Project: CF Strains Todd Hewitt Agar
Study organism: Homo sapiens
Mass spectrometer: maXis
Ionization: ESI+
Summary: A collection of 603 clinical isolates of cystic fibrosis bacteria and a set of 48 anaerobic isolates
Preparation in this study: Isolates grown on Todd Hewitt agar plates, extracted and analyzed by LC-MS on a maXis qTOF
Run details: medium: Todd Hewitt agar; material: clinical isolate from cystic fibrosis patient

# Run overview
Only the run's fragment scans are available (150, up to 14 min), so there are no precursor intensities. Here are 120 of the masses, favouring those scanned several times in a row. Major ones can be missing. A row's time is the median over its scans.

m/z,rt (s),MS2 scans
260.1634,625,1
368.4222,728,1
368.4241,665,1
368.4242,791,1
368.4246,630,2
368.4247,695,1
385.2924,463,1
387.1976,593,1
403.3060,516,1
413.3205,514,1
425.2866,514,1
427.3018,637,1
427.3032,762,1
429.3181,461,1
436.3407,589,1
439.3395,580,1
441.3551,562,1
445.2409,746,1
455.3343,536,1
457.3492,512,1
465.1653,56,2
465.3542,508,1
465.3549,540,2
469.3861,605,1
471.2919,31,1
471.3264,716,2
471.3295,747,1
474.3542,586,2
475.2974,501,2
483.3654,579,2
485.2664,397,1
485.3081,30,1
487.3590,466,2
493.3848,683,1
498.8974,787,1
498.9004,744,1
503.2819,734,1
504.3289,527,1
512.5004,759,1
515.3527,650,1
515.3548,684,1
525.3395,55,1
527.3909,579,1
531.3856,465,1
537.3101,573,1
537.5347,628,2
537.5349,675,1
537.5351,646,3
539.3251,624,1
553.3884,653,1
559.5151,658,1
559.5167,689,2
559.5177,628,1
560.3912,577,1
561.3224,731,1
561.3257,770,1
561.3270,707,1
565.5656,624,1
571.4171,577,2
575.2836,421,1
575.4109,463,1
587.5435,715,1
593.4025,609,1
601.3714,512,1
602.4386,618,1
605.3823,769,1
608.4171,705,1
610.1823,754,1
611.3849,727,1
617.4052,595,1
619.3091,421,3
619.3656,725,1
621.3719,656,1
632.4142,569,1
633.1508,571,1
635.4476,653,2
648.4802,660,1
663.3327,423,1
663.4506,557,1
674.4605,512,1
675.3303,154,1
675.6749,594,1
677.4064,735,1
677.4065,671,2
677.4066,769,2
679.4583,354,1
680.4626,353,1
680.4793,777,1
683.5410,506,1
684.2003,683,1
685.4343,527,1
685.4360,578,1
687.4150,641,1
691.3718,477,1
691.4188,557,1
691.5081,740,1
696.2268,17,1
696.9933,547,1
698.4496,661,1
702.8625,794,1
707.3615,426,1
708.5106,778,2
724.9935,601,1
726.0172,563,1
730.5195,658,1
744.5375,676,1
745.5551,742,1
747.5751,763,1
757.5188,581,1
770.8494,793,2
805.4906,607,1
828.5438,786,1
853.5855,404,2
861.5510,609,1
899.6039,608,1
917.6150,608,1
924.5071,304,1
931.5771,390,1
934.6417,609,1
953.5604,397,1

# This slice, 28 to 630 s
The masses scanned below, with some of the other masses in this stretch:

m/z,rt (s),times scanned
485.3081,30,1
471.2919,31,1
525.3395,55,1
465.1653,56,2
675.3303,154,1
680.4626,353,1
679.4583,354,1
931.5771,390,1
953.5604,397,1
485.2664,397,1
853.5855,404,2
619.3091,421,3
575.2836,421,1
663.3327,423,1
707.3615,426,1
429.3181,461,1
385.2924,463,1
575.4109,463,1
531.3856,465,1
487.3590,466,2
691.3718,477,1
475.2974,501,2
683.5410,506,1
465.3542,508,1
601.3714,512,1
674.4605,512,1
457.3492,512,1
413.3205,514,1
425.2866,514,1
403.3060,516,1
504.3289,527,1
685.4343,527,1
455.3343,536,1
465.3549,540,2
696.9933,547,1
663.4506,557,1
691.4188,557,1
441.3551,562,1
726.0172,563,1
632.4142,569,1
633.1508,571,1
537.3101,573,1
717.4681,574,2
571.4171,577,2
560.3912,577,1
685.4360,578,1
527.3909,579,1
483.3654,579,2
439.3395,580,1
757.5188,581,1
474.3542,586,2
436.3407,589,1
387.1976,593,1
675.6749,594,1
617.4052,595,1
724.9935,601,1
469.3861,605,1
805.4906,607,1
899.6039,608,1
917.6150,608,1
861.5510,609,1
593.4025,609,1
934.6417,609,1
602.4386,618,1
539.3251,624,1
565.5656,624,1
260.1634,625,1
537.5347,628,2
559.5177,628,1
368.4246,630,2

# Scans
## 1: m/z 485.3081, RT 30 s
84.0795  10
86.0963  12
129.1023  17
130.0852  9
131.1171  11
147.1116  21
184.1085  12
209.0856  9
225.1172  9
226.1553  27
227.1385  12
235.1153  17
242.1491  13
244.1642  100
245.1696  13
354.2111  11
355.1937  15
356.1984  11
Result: Low-mass fragments fit 147.1116 C6H15N2O2+, 86.0963 C5H12N+, 84.0795 C5H10N+. Formula: undetermined. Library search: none.

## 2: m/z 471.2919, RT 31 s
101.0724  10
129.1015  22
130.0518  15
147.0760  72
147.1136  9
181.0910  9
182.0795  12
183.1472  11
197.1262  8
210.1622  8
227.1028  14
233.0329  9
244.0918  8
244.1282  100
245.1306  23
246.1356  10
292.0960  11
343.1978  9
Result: C21H39N6O6+; most likely C21H38N6O6 as [M+H]+. No structure assigned. This scan alone may not settle the call. Estimated probability 0.88.
Peak formulas, by exact mass:
244.1282: C10H18N3O4+
244.0918: C9H14N3O5+
181.0910: C4H13N4O4+
147.1136: C6H15N2O2+
147.0760: C5H11N2O3+
129.1015: C6H13N2O+
Possible structures for C21H38N6O6 [M+H]+ (probability):
CC(C)C(NC(=O)C(N)CCCCN)C(=O)N1CCCC1C(=O)NC(CCC(N)=O)C(=O)O (in silico) 14%
something else 86%

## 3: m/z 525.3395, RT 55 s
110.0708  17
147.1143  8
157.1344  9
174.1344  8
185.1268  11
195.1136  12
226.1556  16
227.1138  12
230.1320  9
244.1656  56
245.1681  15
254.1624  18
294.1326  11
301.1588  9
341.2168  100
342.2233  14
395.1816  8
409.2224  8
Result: Low-mass fragments fit 157.1344 C8H17N2O+. Formula: undetermined. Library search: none.

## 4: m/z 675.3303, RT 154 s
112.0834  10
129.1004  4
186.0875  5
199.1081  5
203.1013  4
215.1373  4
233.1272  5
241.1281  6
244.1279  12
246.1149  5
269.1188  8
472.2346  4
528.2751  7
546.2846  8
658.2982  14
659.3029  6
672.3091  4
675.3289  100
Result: Mass differences fit NH3 to 658.2982, C5H7NO3 to 546.2846. Formula: undetermined. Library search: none.

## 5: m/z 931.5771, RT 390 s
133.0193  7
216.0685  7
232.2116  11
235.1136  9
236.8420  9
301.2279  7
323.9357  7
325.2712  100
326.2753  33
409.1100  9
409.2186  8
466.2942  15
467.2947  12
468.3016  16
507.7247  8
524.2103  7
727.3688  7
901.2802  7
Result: Ion formula probably C44H89N2O14P2+. This scan alone may not settle the call. Estimated probability 0.82.
Peak formulas, by exact mass:
325.2712: C20H37O3+

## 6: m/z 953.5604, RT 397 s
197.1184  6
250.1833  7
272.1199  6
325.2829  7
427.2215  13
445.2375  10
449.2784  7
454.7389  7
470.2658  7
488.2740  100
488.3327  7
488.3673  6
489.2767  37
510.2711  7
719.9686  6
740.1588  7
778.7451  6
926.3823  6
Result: A weak lead: LPE 17:1, C22H44NO7P, [2M+Na]+. This ion alone may not settle the call. Estimated probability 0.51.

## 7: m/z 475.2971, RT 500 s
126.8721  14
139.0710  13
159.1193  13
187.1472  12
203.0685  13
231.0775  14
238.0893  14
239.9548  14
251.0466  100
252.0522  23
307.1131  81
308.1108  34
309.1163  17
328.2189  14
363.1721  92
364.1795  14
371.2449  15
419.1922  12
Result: Ion formula probably C28H44O4P+.

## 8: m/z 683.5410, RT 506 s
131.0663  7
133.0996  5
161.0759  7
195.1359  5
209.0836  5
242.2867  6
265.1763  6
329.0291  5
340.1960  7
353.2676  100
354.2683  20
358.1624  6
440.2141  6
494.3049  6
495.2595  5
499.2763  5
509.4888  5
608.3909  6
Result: The ion is C38H76NaO8+. This scan alone may not settle the call. Estimated probability 0.93.
Peak formulas, by exact mass:
509.4888: C33H65O3+
265.1763: C14H26NaO3+

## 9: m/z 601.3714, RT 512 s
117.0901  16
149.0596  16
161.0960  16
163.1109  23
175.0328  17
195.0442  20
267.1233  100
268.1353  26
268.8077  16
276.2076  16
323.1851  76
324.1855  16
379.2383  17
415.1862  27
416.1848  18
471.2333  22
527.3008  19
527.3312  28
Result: C35H53O8+; most likely C35H52O8 as [M+H]+. No structure assigned. Estimated probability 0.73. Likely class: Benzene and substituted derivatives. This scan alone may not settle the call.
Peak formulas, by exact mass:
527.3312: C32H47O6+ (C3H6O2 lost)
527.3008: C31H43O7+ (C4H10O lost)
471.2333: C27H35O7+
323.1851: C18H27O5+
267.1233: C14H19O5+
195.0442: C13H7O2+
163.1109: C11H15O+
161.0960: C11H13O+
149.0596: C9H9O2+
117.0901: C6H13O2+

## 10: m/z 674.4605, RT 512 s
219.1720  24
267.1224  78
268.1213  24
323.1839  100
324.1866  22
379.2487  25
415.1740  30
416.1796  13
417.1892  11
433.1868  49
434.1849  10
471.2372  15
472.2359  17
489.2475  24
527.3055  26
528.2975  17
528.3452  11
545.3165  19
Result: [M+NH4]+ of C39H60O8, probably CC(C)(C)c1cc(CCC(=O)OCC(CO)(CO)COC(=O)CCc2cc(C(C)(C)C)c(O)c(C(C)(C)C)c2)cc(C(C)(C)C)c1O. Estimated probability 0.75.
Peak formulas, by exact mass:
489.2475: C27H37O8+
433.1868: C23H29O8+
417.1892: C23H29O7+
379.2487: C22H35O5+
323.1839: C18H27O5+
267.1224: C14H19O5+
219.1720: C15H23O+
Possible structures for C39H60O8 [M+NH4]+ (probability):
CC(C)(C)c1cc(CCC(=O)OCC(CO)(CO)COC(=O)CCc2cc(C(C)(C)C)c(O)c(C(C)(C)C)c2)cc(C(C)(C)C)c1O 75%
something else 25%

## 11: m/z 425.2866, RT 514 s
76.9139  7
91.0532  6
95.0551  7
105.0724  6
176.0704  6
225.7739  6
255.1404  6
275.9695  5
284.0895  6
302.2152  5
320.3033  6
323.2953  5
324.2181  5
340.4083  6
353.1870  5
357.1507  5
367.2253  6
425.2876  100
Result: Ion formula probably C22H42NaO6+. This scan alone may not settle the call.

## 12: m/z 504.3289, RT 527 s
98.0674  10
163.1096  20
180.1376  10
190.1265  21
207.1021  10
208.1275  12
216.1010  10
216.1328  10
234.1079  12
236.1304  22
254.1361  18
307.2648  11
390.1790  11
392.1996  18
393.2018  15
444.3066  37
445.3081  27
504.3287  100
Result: Mass differences fit C2H4O2 to 444.3066. Formula: undetermined. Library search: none.

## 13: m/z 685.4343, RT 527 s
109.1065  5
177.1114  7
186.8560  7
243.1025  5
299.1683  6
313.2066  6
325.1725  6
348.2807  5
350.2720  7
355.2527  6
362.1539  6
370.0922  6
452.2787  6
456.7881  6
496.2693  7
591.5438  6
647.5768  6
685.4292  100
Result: The ion is C42H63NaO4P+. This ion alone may not settle the call.

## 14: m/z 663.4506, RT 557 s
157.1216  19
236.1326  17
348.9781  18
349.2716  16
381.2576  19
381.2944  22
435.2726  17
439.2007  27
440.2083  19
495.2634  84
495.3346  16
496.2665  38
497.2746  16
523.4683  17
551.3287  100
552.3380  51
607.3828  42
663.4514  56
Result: [M+H]+ of C42H63O4P, probably Tris(2,4-di-tert-butylphenyl)phosphate, CC(C)(C)c1ccc(OP(=O)(Oc2ccc(C(C)(C)C)cc2C(C)(C)C)Oc2ccc(C(C)(C)C)cc2C(C)(C)C)c(C(C)(C)C)c1.

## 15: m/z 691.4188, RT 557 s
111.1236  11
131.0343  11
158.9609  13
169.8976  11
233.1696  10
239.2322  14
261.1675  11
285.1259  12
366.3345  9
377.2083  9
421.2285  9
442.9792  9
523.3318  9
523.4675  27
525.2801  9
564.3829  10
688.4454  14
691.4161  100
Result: Ion formula probably C40H60NaO8+. This ion alone may not settle the call.

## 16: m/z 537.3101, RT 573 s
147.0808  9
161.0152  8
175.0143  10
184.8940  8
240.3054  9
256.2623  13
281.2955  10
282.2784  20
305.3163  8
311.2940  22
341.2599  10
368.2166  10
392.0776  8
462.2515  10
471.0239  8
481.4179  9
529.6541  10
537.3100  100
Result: Ion formula probably C31H47NaO4P+. This ion alone may not settle the call.

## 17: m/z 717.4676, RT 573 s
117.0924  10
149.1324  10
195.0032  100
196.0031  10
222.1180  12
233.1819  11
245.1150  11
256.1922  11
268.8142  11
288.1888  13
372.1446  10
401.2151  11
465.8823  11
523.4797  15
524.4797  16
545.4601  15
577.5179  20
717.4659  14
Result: Ion formula probably C36H71NaO10P+.
Peak formulas, by exact mass:
717.4659: precursor
577.5179: C35H70NaO4+
149.1324: C11H17+

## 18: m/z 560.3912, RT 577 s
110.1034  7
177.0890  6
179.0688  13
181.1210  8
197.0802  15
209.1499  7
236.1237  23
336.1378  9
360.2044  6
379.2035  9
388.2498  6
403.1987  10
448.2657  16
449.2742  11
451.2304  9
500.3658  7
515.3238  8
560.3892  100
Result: Ion formula probably C31H55NNaO6+. This scan alone may not settle the call. Estimated probability 0.66.
Peak formulas, by exact mass:
560.3892: precursor
500.3658: C29H51NNaO4+ (C2H4O2 lost)
448.2657: C23H39NNaO6+
336.1378: C15H23NNaO6+
236.1237: C11H19NNaO3+
209.1499: C11H22NaO2+
197.0802: C10H13O4+
181.1210: C11H17O2+

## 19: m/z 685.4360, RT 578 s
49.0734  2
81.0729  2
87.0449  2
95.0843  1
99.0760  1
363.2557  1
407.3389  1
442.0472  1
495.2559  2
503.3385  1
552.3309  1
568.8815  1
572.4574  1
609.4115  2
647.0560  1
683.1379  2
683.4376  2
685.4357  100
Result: The ion is C42H63NaO4P+. This ion alone may not settle the call.

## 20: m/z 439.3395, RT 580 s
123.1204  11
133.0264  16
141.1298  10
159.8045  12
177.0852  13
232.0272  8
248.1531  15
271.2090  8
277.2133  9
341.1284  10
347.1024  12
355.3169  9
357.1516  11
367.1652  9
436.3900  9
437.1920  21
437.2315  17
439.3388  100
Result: Ion formula probably C24H48NaO5+. This ion alone may not settle the call.

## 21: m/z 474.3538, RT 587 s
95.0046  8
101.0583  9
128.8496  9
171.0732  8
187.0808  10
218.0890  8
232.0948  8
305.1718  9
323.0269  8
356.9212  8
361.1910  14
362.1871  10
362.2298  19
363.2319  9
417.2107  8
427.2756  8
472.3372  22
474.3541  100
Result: Ion formula probably C29H48NO4+. This scan alone may not settle the call.

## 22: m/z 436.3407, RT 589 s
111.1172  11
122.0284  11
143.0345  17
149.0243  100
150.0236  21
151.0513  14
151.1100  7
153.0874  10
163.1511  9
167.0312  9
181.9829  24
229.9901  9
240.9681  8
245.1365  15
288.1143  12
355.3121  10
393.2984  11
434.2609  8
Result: Ion formula probably C26H46NO4+.

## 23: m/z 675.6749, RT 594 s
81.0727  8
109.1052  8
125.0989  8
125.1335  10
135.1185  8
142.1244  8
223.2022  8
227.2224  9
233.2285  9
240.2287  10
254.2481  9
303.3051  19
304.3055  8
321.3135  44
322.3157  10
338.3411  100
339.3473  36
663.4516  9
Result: Ion formula probably C44H87N2O2+. Estimated probability 0.58.
Peak formulas, by exact mass:
338.3411: C22H44NO+
321.3135: C22H41O+
303.3051: C22H39+
254.2481: C16H32NO+

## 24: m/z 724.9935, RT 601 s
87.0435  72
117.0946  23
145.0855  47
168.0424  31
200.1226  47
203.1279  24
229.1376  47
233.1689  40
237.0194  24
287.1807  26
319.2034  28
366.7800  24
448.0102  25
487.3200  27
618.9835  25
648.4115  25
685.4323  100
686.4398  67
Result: Low-mass fragments fit 87.0435 C4H7O2+. Formula: undetermined. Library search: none.

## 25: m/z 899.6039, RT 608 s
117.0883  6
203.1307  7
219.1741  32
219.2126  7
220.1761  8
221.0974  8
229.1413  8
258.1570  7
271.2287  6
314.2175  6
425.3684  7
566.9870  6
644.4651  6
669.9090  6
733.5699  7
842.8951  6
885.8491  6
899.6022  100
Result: Ion formula probably C56H83O9+. This ion alone may not settle the call.

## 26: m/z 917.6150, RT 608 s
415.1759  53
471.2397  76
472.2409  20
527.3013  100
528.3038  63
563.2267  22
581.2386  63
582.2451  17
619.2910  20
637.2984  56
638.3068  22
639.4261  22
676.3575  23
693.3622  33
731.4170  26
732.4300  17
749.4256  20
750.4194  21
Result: [M+H]+ of C56H84O10; best candidate, uncertain: CC(C)(C)c1cc(CCC(=O)OCC(CO)(COC(=O)CCc2cc(C(C)(C)C)c(O)c(C(C)(C)C)c2)COC(=O)CCc2cc(C(C)(C)C)c(O)c(C(C)(C)C)c2)cc(C(C)(C)C)c1O. This scan alone may not settle the call. Estimated probability 0.68.
Peak formulas, by exact mass:
749.4256: C44H61O10+
731.4170: C44H59O9+
693.3622: C40H53O10+
639.4261: C39H59O7+
637.2984: C36H45O10+
619.2910: C36H43O9+
581.2386: C32H37O10+
563.2267: C32H35O9+
527.3013: C31H43O7+
471.2397: C27H35O7+
415.1759: C23H27O7+
Possible structures for C56H84O10 [M+H]+ (probability):
CC(C)(C)c1cc(CCC(=O)OCC(CO)(COC(=O)CCc2cc(C(C)(C)C)c(O)c(C(C)(C)C)c2)COC(=O)CCc2cc(C(C)(C)C)c(O)c(C(C)(C)C)c2)cc(C(C)(C)C)c1O 68%
something else 32%

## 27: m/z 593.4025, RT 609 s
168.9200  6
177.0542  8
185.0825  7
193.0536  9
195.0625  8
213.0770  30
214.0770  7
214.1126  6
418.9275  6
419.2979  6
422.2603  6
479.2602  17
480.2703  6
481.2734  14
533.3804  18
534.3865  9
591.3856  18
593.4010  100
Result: Ion formula probably C32H58NaO8+. This scan alone may not settle the call.

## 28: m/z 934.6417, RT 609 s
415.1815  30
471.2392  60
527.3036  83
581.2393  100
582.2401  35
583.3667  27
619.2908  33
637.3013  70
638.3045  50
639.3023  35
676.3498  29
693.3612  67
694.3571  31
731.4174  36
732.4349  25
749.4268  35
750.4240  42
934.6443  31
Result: Comes out with scan 26, and together they fit one molecule, C56H84O10, as [M+H]+ there and [M+NH4]+ here. So this ion is probably C56H88NO10+.
Peak formulas, by exact mass:
934.6443: precursor
750.4240: C43H60NO10+
749.4268: C44H61O10+
694.3571: C39H52NO10+
693.3612: C40H53O10+
637.3013: C36H45O10+
581.2393: C32H37O10+

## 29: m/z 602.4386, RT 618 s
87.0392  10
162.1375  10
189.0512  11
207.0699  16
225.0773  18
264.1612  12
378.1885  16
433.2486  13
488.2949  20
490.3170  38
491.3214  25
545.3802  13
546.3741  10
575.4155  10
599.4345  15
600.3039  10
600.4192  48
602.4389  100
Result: Ion formula probably C34H61NNaO6+. This scan alone may not settle the call.

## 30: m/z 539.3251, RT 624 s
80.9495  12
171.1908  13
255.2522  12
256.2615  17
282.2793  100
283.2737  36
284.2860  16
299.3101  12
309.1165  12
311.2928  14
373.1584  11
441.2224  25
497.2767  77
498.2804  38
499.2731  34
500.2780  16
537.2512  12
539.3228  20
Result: The ion is C31H49NaO4P+. This ion alone may not settle the call. Some main peaks are unassigned, so the spectrum may be mixed.

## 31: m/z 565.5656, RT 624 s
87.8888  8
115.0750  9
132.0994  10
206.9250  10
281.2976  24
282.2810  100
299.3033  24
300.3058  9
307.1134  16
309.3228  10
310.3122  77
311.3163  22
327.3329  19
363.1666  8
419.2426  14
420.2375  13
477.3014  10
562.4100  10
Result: The ion is C36H73N2O2+. This scan alone may not settle the call.

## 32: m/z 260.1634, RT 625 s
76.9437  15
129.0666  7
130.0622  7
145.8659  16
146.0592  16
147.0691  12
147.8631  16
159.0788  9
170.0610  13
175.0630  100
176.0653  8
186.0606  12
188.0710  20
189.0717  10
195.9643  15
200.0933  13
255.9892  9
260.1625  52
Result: Likely 2-heptyl-3-hydroxy-4(1H)-Quinolone, CCCCCCCc1nc2ccccc2c(O)c1O or a close isomer (C16H21NO2, [M+H]+). Estimated probability 0.77. Likely class: Quinolines and derivatives.
Peak formulas, by exact mass:
260.1625: precursor
188.0710: C11H10NO2+ (C5H12 lost)
159.0788: C11H11O+
146.0592: C9H8NO+
Possible structures for C16H21NO2 [M+H]+ (probability):
2-heptyl-3-hydroxy-4(1H)-Quinolone, CCCCCCCc1nc2ccccc2c(O)c1O 39%
something else 61%

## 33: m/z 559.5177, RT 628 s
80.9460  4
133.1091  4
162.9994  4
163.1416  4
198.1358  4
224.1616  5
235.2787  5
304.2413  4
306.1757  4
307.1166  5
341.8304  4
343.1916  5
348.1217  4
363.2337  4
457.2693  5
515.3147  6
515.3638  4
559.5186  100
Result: Ion formula probably C34H68N2NaO2+. This ion alone may not settle the call.

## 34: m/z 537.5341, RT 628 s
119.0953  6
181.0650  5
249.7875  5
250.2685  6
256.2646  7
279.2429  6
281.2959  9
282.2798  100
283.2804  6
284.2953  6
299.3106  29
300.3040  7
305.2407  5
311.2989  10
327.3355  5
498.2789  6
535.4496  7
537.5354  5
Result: Ion formula probably C34H69N2O2+. Estimated probability 0.58.
Peak formulas, by exact mass:
537.5354: precursor
327.3355: C20H43N2O+
284.2953: C18H38NO+
282.2798: C18H36NO+
281.2959: C18H37N2+
279.2429: C17H31N2O+
256.2646: C16H34NO+
Possible structures for C34H68N2O2 [M+H]+ (probability):
N-[2-(hexadecanoylamino)ethyl]hexadecanamide, CCCCCCCCCCCCCCCC(=O)NCCNC(=O)CCCCCCCCCCCCCCC 38%
something else 62%

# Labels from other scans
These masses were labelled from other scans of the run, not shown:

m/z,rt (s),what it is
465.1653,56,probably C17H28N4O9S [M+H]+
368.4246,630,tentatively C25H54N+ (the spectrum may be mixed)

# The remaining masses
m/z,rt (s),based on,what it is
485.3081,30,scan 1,unknown
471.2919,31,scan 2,probably C21H38N6O6 [M+H]+
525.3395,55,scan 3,unknown
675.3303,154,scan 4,unknown
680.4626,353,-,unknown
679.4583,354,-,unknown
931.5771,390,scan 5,tentatively C44H89N2O14P2+
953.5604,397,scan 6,"tentatively LPE 17:1, C22H44NO7P [2M+Na]+"
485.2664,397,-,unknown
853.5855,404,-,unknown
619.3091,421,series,"probably a PEG-type polymer or detergent, one of a series with steps of C2H4O"
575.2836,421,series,"probably a PEG-type polymer or detergent, one of a series with steps of C2H4O"
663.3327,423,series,"probably a PEG-type polymer or detergent, one of a series with steps of C2H4O"
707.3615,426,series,"probably a PEG-type polymer or detergent, one of a series with steps of C2H4O"
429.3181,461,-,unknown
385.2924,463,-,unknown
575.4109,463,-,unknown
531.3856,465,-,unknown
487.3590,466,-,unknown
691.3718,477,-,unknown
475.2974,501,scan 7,tentatively C28H44O4P+
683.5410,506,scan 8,probably C38H76NaO8+
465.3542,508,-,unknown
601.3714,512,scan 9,probably C35H52O8 [M+H]+
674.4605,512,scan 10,"likely CC(C)(C)c1cc(CCC(=O)OCC(CO)(CO)COC(=O)CCc2cc(C(C)(C)C)c(O)c(C(C)(C)C)c2)cc(C(C)(C)C)c1O, C39H60O8 [M+NH4]+, usually a lab contaminant"
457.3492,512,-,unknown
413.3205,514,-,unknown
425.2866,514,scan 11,tentatively C22H42NaO6+
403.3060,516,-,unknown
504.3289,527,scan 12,unknown
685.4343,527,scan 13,probably C42H63NaO4P+
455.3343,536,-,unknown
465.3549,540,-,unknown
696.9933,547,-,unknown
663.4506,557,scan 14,"likely Tris(2,4-di-tert-butylphenyl)phosphate, C42H63O4P [M+H]+, usually a lab contaminant"
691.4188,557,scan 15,tentatively C40H60NaO8+
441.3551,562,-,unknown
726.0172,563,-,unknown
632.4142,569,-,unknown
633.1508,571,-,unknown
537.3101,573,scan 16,tentatively C31H47NaO4P+
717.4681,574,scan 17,tentatively C36H71NaO10P+
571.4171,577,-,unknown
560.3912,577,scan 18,tentatively C31H55NNaO6+
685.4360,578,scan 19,probably C42H63NaO4P+
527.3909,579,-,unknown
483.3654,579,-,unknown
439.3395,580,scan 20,tentatively C24H48NaO5+
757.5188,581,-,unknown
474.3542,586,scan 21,tentatively C29H48NO4+
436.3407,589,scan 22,tentatively C26H46NO4+
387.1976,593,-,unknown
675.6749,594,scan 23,tentatively C44H87N2O2+
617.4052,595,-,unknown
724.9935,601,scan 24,unknown
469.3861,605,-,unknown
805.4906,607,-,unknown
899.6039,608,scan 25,tentatively C56H83O9+
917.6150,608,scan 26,"tentatively CC(C)(C)c1cc(CCC(=O)OCC(CO)(COC(=O)CCc2cc(C(C)(C)C)c(O)c(C(C)(C)C)c2)COC(=O)CCc2cc(C(C)(C)C)c(O)c(C(C)(C)C)c2)cc(C(C)(C)C)c1O, C56H84O10 [M+H]+, usually a lab contaminant"
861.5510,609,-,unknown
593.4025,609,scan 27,tentatively C32H58NaO8+
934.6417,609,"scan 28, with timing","probably [M+NH4]+ of the molecule that gives 917.6150 (C56H84O10), usually a lab contaminant"
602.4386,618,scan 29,tentatively C34H61NNaO6+
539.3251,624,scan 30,probably C31H49NaO4P+ (the spectrum may be mixed)
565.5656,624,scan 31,probably C36H73N2O2+
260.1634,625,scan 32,"likely 2-heptyl-3-hydroxy-4(1H)-Quinolone or an isomer, C16H21NO2 [M+H]+"
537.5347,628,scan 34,tentatively C34H69N2O2+
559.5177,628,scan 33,tentatively C34H68N2NaO2+

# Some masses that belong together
- At 608 s, 2 masses probably come from one molecule, tentatively CC(C)(C)c1cc(CCC(=O)OCC(CO)(COC(=O)CCc2cc(C(C)(C)C)c(O)c(C(C)(C)C)c2)COC(=O)CCc2cc(C(C)(C)C)c(O)c(C(C)(C)C)c2)cc(C(C)(C)C)c1O (C56H84O10), usually a lab contaminant: 917.6150 [M+H]+ and 934.6417 [M+NH4]+.